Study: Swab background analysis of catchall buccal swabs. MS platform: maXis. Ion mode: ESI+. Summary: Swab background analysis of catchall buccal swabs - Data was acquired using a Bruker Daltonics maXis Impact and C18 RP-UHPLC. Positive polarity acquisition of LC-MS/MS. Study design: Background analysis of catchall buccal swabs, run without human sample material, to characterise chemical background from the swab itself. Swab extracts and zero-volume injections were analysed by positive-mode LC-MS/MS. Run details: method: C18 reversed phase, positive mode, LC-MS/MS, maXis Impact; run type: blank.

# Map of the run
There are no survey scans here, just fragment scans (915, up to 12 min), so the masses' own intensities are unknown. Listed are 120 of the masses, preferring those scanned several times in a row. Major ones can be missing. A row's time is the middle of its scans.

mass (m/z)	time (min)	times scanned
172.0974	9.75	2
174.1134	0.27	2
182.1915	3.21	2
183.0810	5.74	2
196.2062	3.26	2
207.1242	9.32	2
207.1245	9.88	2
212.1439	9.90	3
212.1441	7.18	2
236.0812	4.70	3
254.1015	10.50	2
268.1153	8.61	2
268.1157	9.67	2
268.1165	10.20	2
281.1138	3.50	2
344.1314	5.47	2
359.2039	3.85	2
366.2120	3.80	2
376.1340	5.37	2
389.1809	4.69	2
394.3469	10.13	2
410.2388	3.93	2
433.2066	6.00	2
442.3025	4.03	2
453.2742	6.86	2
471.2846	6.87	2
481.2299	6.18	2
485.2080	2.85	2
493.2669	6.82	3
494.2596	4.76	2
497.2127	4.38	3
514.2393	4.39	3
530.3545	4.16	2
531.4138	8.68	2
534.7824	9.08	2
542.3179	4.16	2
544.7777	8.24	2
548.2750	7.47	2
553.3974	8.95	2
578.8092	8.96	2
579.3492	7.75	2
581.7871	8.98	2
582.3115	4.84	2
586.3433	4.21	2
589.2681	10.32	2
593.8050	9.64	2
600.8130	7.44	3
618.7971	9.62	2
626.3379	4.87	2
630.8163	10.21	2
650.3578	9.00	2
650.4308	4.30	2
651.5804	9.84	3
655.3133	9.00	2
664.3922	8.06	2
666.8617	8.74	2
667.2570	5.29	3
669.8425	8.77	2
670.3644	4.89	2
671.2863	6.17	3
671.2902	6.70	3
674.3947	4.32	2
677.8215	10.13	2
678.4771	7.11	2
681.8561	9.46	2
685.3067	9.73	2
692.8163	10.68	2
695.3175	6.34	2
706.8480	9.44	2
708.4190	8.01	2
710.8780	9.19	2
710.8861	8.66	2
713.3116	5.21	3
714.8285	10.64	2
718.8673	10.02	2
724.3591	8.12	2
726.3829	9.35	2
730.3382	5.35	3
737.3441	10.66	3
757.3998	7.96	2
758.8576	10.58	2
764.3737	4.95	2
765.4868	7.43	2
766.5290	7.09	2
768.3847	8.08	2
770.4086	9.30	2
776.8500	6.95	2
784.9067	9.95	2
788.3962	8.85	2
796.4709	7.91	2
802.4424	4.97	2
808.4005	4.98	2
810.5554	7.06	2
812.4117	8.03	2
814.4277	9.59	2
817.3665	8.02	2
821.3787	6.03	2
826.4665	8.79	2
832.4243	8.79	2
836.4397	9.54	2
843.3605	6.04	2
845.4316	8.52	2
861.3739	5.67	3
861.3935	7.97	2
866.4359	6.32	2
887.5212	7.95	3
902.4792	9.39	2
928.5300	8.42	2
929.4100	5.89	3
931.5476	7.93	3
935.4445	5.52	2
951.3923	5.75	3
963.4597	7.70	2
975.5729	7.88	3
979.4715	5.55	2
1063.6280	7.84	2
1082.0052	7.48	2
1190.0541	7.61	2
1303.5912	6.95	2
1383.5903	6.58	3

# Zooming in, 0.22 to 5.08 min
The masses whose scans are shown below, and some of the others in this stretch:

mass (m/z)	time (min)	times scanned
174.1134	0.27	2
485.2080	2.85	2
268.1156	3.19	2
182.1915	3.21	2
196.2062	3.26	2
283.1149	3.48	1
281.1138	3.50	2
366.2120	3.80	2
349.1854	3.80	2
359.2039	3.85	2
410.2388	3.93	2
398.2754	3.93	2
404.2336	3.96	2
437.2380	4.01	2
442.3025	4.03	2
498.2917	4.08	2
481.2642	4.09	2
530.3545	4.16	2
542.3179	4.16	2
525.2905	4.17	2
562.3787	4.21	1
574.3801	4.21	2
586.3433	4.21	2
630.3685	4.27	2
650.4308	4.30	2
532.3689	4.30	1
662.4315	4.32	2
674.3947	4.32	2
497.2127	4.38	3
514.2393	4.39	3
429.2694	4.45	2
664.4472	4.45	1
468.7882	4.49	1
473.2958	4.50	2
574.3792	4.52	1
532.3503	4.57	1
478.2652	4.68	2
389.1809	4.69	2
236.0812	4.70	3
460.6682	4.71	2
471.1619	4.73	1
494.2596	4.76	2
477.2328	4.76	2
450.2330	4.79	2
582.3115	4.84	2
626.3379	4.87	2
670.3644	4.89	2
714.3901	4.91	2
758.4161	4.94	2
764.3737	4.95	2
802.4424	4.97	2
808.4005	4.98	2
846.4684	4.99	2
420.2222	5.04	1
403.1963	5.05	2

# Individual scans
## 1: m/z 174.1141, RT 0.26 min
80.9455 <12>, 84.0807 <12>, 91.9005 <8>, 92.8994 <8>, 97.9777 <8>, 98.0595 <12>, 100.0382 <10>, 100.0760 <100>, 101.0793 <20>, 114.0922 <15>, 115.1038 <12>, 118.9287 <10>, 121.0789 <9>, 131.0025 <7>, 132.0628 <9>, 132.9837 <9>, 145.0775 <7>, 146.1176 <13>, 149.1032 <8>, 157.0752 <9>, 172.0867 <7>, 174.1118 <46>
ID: C8H16NO3+; most likely C8H15NO3 as [M+H]+. No structure assigned. This scan alone may not settle the call.
Assigned peaks:
- 174.1118 C8H16NO3+ precursor
- 146.1176 C7H16NO2+ (loss of CO)
- 114.0922 C6H12NO+ (loss of C2H4O2)
- 100.0760 C5H10NO+ (loss of C3H6O2)
- 100.0382 C4H6NO2+ (loss of C4H10O)
- 98.0595 C5H8NO+ (loss of C3H8O2)
- 84.0807 C5H10N+ (loss of C3H6O3)

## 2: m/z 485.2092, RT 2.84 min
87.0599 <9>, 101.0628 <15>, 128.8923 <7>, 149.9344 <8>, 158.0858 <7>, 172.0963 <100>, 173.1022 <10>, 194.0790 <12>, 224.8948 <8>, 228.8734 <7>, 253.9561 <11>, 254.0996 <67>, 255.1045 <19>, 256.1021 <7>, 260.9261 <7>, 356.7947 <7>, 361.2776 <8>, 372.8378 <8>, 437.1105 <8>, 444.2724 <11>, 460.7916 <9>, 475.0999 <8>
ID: Tentative composition C20H34N2NaO10+. This scan alone may not settle the call.
Assigned peaks:
- 194.0790 C8H13NNaO3+

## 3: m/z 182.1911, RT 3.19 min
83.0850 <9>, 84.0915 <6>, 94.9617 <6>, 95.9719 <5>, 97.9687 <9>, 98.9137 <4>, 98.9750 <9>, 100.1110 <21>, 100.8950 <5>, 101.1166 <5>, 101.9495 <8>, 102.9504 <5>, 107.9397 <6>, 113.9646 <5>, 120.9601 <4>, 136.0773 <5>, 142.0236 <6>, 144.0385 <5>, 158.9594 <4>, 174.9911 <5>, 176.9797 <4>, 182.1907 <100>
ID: Tentative composition C12H24N+.

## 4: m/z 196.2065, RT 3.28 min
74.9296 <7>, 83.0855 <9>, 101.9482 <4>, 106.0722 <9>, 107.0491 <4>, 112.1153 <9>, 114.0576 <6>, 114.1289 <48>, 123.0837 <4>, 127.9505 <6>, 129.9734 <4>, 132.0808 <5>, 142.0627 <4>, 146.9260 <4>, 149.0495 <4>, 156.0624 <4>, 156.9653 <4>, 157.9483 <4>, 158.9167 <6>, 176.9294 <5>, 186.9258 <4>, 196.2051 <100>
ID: [M+H]+ of C13H25N, probably N,N-Dicyclohexylmethylamine, CN(C1CCCCC1)C1CCCCC1. Likely class: Organonitrogen compounds. This scan alone may not settle the call.
Structure candidates for C13H25N [M+H]+, most likely first:
- N,N-Dicyclohexylmethylamine, CN(C1CCCCC1)C1CCCCC1: 0.82
- N-hept-6-enylcyclohexanamine, C=CCCCCCNC1CCCCC1: 0.05
- other: 0.13
Assigned peaks:
- 196.2051 C13H26N+ precursor
- 114.1289 C7H16N+ from *N(C)C1CCCCC1
- 83.0855 C6H11+ from *C1CCCCC1

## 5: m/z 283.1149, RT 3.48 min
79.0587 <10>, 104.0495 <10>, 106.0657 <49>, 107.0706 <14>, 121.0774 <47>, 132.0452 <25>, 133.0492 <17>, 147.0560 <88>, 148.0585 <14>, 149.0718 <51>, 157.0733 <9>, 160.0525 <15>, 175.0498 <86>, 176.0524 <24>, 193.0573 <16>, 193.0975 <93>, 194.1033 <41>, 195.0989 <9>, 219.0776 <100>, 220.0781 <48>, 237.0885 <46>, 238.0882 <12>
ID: Not annotated.

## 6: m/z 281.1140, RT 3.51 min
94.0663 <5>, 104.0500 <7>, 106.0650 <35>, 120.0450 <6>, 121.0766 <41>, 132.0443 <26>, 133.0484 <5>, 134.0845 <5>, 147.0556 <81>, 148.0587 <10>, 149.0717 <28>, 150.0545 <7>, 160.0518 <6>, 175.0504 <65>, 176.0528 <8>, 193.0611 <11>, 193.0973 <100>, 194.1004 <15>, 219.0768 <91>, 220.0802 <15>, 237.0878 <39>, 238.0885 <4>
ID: C13H17N2O5+; most likely C13H16N2O5 as [M+H]+. No structure assigned.
Structure candidates, most likely first:
- Cc1ccc(NC(=O)OCCO)cc1NC(=O)OCCO as [M+H-H2O]+: 0.11
- C=COC(=O)Nc1cc(NC(=O)OCCO)ccc1C as [M+H]+ (in silico): 0.03
- other: 0.86
Assigned peaks:
- 237.0878 C11H13N2O4+ (loss of C2H4O)
- 219.0768 C11H11N2O3+ (loss of C2H6O2)
- 193.0973 C10H13N2O2+ (loss of C3H4O3)
- 193.0611 C9H9N2O3+ (loss of C4H8O2)
- 175.0504 C9H7N2O2+
- 150.0545 C8H8NO2+
- 149.0717 C8H9N2O+
- 147.0556 C8H7N2O+
- 132.0443 C8H6NO+
- 121.0766 C7H9N2+
- 120.0450 C7H6NO+
- 106.0650 C7H8N+
- 104.0500 C7H6N+
- 94.0663 C6H8N+

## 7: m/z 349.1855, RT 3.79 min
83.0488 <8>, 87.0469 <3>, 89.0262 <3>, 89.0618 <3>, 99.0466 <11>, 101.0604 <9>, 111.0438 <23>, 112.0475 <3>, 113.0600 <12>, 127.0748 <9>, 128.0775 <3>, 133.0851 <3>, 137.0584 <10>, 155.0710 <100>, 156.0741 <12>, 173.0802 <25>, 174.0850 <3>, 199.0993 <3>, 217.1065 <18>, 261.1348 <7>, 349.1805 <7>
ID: C16H29O8+; most likely C16H28O8 as [M+H]+. No structure assigned.
Assigned peaks:
- 261.1348 C12H21O6+ (loss of C4H8O2)
- 217.1065 C10H17O5+
- 173.0802 C8H13O4+
- 155.0710 C8H11O3+
- 137.0584 C8H9O2+
- 127.0748 C7H11O2+
- 113.0600 C6H9O2+
- 111.0438 C6H7O2+
- 101.0604 C5H9O2+
- 83.0488 C5H7O+

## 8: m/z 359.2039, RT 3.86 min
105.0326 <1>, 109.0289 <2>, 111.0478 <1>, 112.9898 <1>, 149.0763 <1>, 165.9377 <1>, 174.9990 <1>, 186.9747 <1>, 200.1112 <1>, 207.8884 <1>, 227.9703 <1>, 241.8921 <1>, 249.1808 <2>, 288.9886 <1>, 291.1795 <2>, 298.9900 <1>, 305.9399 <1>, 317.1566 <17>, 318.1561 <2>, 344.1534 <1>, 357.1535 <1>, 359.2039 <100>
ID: C16H32NaO7+; most likely C16H32O7 as [M+Na]+. No structure assigned. Another ion of the same compound would help confirm this.
Assigned peaks:
- 359.2039 C16H32NaO7+ precursor
- 317.1566 C13H26NaO7+ (loss of C3H6)
- 291.1795 C14H27O6+ (loss of C2H5NaO)
- 249.1808 C14H26NaO2+
- 109.0289 C6H5O2+

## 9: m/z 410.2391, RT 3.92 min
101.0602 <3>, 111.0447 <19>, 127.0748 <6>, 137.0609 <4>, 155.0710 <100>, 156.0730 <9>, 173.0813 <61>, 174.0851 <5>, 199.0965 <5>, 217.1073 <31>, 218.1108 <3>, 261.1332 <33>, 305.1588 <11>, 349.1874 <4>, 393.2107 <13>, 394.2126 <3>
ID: C18H36NO9+; most likely C18H32O9 as [M+NH4]+. No structure assigned.
Structure candidates for C18H32O9 [M+NH4]+, most likely first:
- O=C1CCCCC(=O)OCCOCCOCCOCCOCCOCCO1 (in silico): 0.12
- other: 0.88
Assigned peaks:
- 393.2107 C18H33O9+ (loss of NH3)
- 349.1874 C16H29O8+ (loss of C2H7NO)
- 305.1588 C14H25O7+
- 261.1332 C12H21O6+
- 217.1073 C10H17O5+
- 199.0965 C10H15O4+
- 173.0813 C8H13O4+
- 155.0710 C8H11O3+
- 127.0748 C7H11O2+
- 111.0447 C6H7O2+

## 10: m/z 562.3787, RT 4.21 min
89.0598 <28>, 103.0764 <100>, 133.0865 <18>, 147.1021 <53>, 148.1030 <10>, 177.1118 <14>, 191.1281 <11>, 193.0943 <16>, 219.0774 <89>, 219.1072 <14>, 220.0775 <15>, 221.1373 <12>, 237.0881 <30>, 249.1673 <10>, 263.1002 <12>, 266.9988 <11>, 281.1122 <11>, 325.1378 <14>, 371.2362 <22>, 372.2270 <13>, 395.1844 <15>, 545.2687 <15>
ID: C25H56NO12+; most likely C25H52O12 as [M+NH4]+. No structure assigned. This scan alone may not settle the call.
Assigned peaks:
- 372.2270 C15H34NO9+
- 249.1673 C12H25O5+
- 221.1373 C10H21O5+
- 191.1281 C9H19O4+
- 177.1118 C8H17O4+
- 133.0865 C6H13O3+
- 103.0764 C5H11O2+
- 89.0598 C4H9O2+

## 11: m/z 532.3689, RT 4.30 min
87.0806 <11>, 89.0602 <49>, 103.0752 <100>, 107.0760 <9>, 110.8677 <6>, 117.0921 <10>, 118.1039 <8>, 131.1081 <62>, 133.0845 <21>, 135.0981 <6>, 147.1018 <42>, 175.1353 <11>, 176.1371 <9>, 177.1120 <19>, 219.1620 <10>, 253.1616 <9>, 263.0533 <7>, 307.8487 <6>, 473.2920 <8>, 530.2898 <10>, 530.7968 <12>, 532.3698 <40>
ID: C24H54NO11+; most likely C24H50O11 as [M+NH4]+. No structure assigned. Likely class: Organooxygen compounds.
Assigned peaks:
- 532.3698 C24H54NO11+ precursor
- 473.2920 C21H45O11+ (loss of C3H9N)
- 253.1616 C18H21O+
- 177.1120 C8H17O4+
- 133.0845 C6H13O3+
- 131.1081 C7H15O2+
- 117.0921 C6H13O2+
- 103.0752 C5H11O2+
- 89.0602 C4H9O2+
- 87.0806 C5H11O+

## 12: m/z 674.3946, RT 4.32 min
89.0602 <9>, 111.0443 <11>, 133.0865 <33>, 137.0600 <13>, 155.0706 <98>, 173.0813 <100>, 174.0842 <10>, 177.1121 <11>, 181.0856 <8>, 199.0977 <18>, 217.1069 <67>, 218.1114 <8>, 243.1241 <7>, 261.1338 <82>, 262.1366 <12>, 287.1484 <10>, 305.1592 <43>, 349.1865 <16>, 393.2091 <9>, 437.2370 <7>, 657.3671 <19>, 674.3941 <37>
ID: C30H60NO15+; most likely C30H56O15 as [M+NH4]+. No structure assigned.
Assigned peaks:
- 674.3941 C30H60NO15+ precursor
- 657.3671 C30H57O15+ (loss of NH3)
- 437.2370 C20H37O10+
- 393.2091 C18H33O9+
- 349.1865 C16H29O8+
- 305.1592 C14H25O7+
- 287.1484 C14H23O6+
- 261.1338 C12H21O6+
- 243.1241 C12H19O5+
- 217.1069 C10H17O5+
- 199.0977 C10H15O4+
- 181.0856 C10H13O3+
- 177.1121 C8H17O4+
- 173.0813 C8H13O4+
- 155.0706 C8H11O3+
- 137.0600 C8H9O2+
- 133.0865 C6H13O3+
- 111.0443 C6H7O2+
- 89.0602 C4H9O2+

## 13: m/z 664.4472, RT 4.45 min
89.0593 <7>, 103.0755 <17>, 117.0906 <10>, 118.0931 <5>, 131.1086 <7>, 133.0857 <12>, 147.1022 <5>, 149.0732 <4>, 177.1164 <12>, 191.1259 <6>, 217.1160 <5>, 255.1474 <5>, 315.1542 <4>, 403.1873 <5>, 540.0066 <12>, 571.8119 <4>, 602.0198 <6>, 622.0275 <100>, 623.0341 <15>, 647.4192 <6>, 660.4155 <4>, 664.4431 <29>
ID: Small ions: 131.1086 C7H15O2+, 89.0593 C4H9O2+.

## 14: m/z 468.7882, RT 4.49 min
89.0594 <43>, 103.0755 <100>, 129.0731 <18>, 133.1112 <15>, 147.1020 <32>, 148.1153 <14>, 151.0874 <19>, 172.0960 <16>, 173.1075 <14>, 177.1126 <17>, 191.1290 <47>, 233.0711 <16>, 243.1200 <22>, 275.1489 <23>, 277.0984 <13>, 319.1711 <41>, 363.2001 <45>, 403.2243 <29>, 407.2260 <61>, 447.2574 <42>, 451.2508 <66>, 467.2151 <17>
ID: Small ions: 89.0594 C4H9O2+. Possible markers: 89.0594 (polyethylene glycol unit).

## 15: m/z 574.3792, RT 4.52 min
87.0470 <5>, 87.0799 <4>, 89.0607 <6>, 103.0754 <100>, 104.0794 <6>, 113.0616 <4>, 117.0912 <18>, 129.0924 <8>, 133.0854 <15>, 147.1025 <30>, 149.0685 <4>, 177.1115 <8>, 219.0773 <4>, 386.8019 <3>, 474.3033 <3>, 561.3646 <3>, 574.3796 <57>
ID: C26H56NO12+; most likely C26H52O12 as [M+NH4]+. No structure assigned. Likely class: Organooxygen compounds.
Structure candidates for C26H52O12 [M+NH4]+, most likely first:
- C=CCOCCOCCOCCOCCOCCOCCOCCOCCOCCOCCOCCOC: 0.50
- COCCOCCOCCOCCOCCOCCOCCOCCOCCOCCOC1CCCCO1: 0.06
- COCCOCCOCCOCCOCCOCCOCCOCCOCCOCCC(=O)OC(C)(C)C: 0.05
- other: 0.39
Assigned peaks:
- 574.3796 C26H56NO12+ precursor
- 177.1115 C8H17O4+
- 133.0854 C6H13O3+
- 129.0924 C7H13O2+
- 117.0912 C6H13O2+
- 113.0616 C6H9O2+
- 103.0754 C5H11O2+
- 89.0607 C4H9O2+
- 87.0799 C5H11O+

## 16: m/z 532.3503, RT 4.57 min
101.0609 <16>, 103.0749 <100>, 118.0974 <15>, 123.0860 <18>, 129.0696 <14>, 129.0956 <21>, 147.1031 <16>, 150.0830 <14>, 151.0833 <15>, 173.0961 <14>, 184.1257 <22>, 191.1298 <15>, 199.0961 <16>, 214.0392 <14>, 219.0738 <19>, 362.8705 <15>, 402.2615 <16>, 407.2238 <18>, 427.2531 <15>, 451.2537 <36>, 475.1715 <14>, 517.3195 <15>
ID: Small ions: 118.0974 C4H12N3O+. Tentative formulas, best first: C27H50NO9+, score 0.12.

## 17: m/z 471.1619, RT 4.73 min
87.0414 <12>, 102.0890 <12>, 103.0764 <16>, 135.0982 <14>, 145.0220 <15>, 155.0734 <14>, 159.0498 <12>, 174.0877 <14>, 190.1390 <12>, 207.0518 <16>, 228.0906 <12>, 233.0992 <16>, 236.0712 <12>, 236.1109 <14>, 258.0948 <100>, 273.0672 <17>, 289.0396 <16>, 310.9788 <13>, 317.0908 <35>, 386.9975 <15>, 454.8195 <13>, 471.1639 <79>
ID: Tentative composition C20H32KO10+. Another ion of the same compound would help confirm this.

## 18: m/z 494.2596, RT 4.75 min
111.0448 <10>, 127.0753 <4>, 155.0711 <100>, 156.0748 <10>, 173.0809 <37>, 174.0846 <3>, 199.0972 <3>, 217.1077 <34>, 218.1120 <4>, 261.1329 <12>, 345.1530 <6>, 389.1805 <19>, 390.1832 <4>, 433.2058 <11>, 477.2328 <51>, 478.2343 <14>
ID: C22H40NO11+; most likely C22H36O11 as [M+NH4]+. No structure assigned. Likely class: Carboxylic acids and derivatives.
Assigned peaks:
- 477.2328 C22H37O11+ (loss of NH3)
- 433.2058 C20H33O10+ (loss of C2H7NO)
- 389.1805 C18H29O9+
- 345.1530 C16H25O8+
- 261.1329 C12H21O6+
- 217.1077 C10H17O5+
- 173.0809 C8H13O4+
- 155.0711 C8H11O3+
- 111.0448 C6H7O2+

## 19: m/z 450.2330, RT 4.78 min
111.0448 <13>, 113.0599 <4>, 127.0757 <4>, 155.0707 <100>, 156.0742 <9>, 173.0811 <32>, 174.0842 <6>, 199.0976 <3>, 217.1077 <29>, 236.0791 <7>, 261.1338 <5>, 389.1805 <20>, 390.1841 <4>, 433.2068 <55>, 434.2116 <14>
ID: [M+NH4]+ of C20H32O10, probably 1,4,7,14,17,20-hexaoxacyclohexacosane-8,13,21,26-tetrone, O=C1CCCCC(=O)OCCOCCOC(=O)CCCCC(=O)OCCOCCO1. Likely class: Carboxylic acids and derivatives.
Structure candidates for C20H32O10 [M+NH4]+, most likely first:
- 1,4,7,14,17,20-hexaoxacyclohexacosane-8,13,21,26-tetrone, O=C1CCCCC(=O)OCCOCCOC(=O)CCCCC(=O)OCCOCCO1: 0.73
- other: 0.27
Assigned peaks:
- 433.2068 C20H33O10+ (loss of NH3)
- 389.1805 C18H29O9+ (loss of C2H7NO)
- 261.1338 C12H21O6+
- 236.0791 C8H14NO7+
- 217.1077 C10H17O5+
- 173.0811 C8H13O4+
- 155.0707 C8H11O3+
- 127.0757 C7H11O2+
- 111.0448 C6H7O2+

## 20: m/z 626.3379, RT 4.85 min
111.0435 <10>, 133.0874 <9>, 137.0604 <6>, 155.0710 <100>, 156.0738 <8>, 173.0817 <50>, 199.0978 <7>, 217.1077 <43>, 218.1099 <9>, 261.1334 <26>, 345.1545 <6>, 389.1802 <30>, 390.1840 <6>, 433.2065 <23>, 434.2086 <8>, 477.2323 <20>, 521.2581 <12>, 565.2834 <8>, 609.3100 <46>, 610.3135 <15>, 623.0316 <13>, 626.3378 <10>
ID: C28H52NO14+; most likely C28H48O14 as [M+NH4]+. No structure assigned. Likely class: Carboxylic acids and derivatives.
Assigned peaks:
- 626.3378 C28H52NO14+ precursor
- 609.3100 C28H49O14+ (loss of NH3)
- 565.2834 C26H45O13+ (loss of C2H7NO)
- 521.2581 C24H41O12+
- 477.2323 C22H37O11+
- 433.2065 C20H33O10+
- 389.1802 C18H29O9+
- 345.1545 C16H25O8+
- 261.1334 C12H21O6+
- 217.1077 C10H17O5+
- 199.0978 C10H15O4+
- 173.0817 C8H13O4+
- 155.0710 C8H11O3+
- 137.0604 C8H9O2+
- 133.0874 C6H13O3+
- 111.0435 C6H7O2+

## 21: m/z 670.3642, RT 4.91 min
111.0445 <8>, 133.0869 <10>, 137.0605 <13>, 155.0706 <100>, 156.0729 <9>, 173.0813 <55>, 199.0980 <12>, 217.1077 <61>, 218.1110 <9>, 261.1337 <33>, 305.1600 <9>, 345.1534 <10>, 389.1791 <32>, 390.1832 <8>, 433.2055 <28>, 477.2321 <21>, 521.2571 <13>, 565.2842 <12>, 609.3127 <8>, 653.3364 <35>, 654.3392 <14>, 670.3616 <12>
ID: C30H56NO15+; most likely C30H52O15 as [M+NH4]+. No structure assigned. Likely class: Carboxylic acids and derivatives.
Assigned peaks:
- 670.3616 C30H56NO15+ precursor
- 653.3364 C30H53O15+ (loss of NH3)
- 609.3127 C28H49O14+ (loss of C2H7NO)
- 565.2842 C26H45O13+
- 521.2571 C24H41O12+
- 477.2321 C22H37O11+
- 433.2055 C20H33O10+
- 389.1791 C18H29O9+
- 345.1534 C16H25O8+
- 305.1600 C14H25O7+
- 261.1337 C12H21O6+
- 217.1077 C10H17O5+
- 199.0980 C10H15O4+
- 173.0813 C8H13O4+
- 155.0706 C8H11O3+
- 137.0605 C8H9O2+
- 133.0869 C6H13O3+
- 111.0445 C6H7O2+

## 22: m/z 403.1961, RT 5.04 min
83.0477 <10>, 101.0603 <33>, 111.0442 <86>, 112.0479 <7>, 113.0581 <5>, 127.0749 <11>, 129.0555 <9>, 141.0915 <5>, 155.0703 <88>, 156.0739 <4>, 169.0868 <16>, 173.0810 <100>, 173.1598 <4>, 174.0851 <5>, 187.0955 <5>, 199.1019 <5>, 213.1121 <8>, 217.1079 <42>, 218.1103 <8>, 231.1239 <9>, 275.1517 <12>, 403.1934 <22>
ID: Composition C19H31O9+; not identified further. Another ion of the same compound would help confirm this.
Assigned peaks:
- 403.1934 C19H31O9+ precursor
- 275.1517 C13H23O6+
- 231.1239 C11H19O5+
- 217.1079 C10H17O5+
- 213.1121 C11H17O4+
- 187.0955 C9H15O4+
- 173.0810 C8H13O4+
- 169.0868 C9H13O3+
- 155.0703 C8H11O3+
- 141.0915 C8H13O2+
- 129.0555 C6H9O3+
- 127.0749 C7H11O2+
- 113.0581 C6H9O2+
- 111.0442 C6H7O2+
- 101.0603 C5H9O2+
- 83.0477 C5H7O+

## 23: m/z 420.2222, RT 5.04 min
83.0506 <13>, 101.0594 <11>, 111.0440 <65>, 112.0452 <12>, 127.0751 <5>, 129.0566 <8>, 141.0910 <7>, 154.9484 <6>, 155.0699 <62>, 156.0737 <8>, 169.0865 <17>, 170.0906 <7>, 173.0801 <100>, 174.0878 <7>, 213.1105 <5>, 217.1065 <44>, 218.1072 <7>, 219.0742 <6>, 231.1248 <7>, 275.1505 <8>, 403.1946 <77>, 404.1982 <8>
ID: C19H34NO9+; most likely C19H30O9 as [M+NH4]+. No structure assigned.
Assigned peaks:
- 403.1946 C19H31O9+ (loss of NH3)
- 275.1505 C13H23O6+
- 231.1248 C11H19O5+
- 217.1065 C10H17O5+
- 213.1105 C11H17O4+
- 173.0801 C8H13O4+
- 169.0865 C9H13O3+
- 155.0699 C8H11O3+
- 141.0910 C8H13O2+
- 129.0566 C6H9O3+
- 127.0751 C7H11O2+
- 111.0440 C6H7O2+
- 101.0594 C5H9O2+
- 83.0506 C5H7O+

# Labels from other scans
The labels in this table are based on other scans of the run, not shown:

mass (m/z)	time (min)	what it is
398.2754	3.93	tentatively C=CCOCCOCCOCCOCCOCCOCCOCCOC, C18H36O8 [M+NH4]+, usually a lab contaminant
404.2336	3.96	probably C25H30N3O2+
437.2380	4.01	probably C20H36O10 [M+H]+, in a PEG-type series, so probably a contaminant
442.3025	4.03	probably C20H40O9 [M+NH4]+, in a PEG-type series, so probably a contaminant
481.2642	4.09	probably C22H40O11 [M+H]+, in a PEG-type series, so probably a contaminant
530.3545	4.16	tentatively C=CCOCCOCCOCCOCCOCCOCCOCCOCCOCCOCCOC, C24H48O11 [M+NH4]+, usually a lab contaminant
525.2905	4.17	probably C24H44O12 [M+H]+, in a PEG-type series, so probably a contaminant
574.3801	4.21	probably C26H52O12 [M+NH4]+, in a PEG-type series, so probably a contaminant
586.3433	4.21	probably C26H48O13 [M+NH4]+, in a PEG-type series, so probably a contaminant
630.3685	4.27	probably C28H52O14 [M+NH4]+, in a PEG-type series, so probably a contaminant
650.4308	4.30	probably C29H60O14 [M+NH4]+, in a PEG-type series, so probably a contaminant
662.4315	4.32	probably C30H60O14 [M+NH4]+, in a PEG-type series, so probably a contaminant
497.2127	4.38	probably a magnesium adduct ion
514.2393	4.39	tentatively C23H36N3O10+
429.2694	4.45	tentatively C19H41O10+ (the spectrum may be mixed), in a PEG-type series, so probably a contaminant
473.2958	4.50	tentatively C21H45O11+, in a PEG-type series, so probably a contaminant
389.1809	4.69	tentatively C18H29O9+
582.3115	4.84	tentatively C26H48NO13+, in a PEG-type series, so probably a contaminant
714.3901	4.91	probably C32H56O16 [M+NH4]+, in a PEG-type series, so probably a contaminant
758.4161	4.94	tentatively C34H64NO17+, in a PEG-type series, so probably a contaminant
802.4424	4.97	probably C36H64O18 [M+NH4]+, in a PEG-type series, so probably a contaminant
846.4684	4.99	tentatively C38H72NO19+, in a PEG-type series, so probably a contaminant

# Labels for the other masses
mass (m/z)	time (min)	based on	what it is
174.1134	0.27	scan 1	probably C8H15NO3 [M+H]+
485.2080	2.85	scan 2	tentatively C20H34N2NaO10+
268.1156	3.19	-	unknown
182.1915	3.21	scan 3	tentatively C12H24N+
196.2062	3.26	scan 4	likely N,N-Dicyclohexylmethylamine, C13H25N [M+H]+, usually a lab contaminant
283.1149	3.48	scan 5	unknown
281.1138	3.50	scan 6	probably C13H16N2O5 [M+H]+
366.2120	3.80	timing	probably [M+NH4]+ of the molecule that gives 349.1854 (C16H28O8), in a PEG-type series, so probably a contaminant
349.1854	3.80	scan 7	probably C16H28O8 [M+H]+, in a PEG-type series, so probably a contaminant
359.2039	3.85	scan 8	probably C16H32O7 [M+Na]+
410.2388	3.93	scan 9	probably C18H32O9 [M+NH4]+, in a PEG-type series, so probably a contaminant
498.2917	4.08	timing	probably [M+NH4]+ of the molecule that gives 481.2642 (C22H40O11), in a PEG-type series, so probably a contaminant
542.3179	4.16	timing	probably [M+NH4]+ of the molecule that gives 525.2905 (C24H44O12), in a PEG-type series, so probably a contaminant
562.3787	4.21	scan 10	probably C25H52O12 [M+NH4]+, in a PEG-type series, so probably a contaminant
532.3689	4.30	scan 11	probably C24H50O11 [M+NH4]+, in a PEG-type series, so probably a contaminant
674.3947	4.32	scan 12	probably C30H56O15 [M+NH4]+, in a PEG-type series, so probably a contaminant
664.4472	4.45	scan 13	unknown
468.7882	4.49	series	likely an ethoxylated polymer, one of a series with steps of C2H4O
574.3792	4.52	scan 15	probably C26H52O12 [M+NH4]+, in a PEG-type series, so probably a contaminant
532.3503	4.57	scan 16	unknown
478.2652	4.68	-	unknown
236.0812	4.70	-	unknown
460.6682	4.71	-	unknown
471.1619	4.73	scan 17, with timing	probably [M+K]+ of the molecule that gives 450.2330 (C20H32O10), usually a lab contaminant
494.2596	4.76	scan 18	probably C22H36O11 [M+NH4]+, in a PEG-type series, so probably a contaminant
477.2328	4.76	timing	probably [M+H]+ of the molecule that gives 494.2596 (C22H36O11), in a PEG-type series, so probably a contaminant
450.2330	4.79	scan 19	likely 1,4,7,14,17,20-hexaoxacyclohexacosane-8,13,21,26-tetrone, C20H32O10 [M+NH4]+, usually a lab contaminant
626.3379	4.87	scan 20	probably C28H48O14 [M+NH4]+, in a PEG-type series, so probably a contaminant
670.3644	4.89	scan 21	probably C30H52O15 [M+NH4]+, in a PEG-type series, so probably a contaminant
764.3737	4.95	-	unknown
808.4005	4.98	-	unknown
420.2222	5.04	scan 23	probably C19H30O9 [M+NH4]+
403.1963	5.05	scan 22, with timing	probably [M+H]+ of the molecule that gives 420.2222 (C19H30O9)

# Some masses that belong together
- At 3.80 min, 2 masses probably come from one molecule, C16H28O8, in a PEG-type series, so probably a contaminant: 349.1854 [M+H]+ and 366.2120 [M+NH4]+.
- At 4.09 min, 2 masses probably come from one molecule, C22H40O11, in a PEG-type series, so probably a contaminant: 481.2642 [M+H]+ and 498.2917 [M+NH4]+.
- At 4.17 min, 2 masses probably come from one molecule, C24H44O12, in a PEG-type series, so probably a contaminant: 525.2905 [M+H]+ and 542.3179 [M+NH4]+.
- At 4.76 min, 2 masses probably come from one molecule, C22H36O11, in a PEG-type series, so probably a contaminant: 494.2596 [M+NH4]+ and 477.2328 [M+H]+.
- At 4.79 min, 2 masses probably come from one molecule, likely 1,4,7,14,17,20-hexaoxacyclohexacosane-8,13,21,26-tetrone (C20H32O10), usually a lab contaminant: 450.2330 [M+NH4]+ and 471.1619 [M+K]+.
- At 5.04 min, 2 masses probably come from one molecule, C19H30O9: 420.2222 [M+NH4]+ and 403.1963 [M+H]+.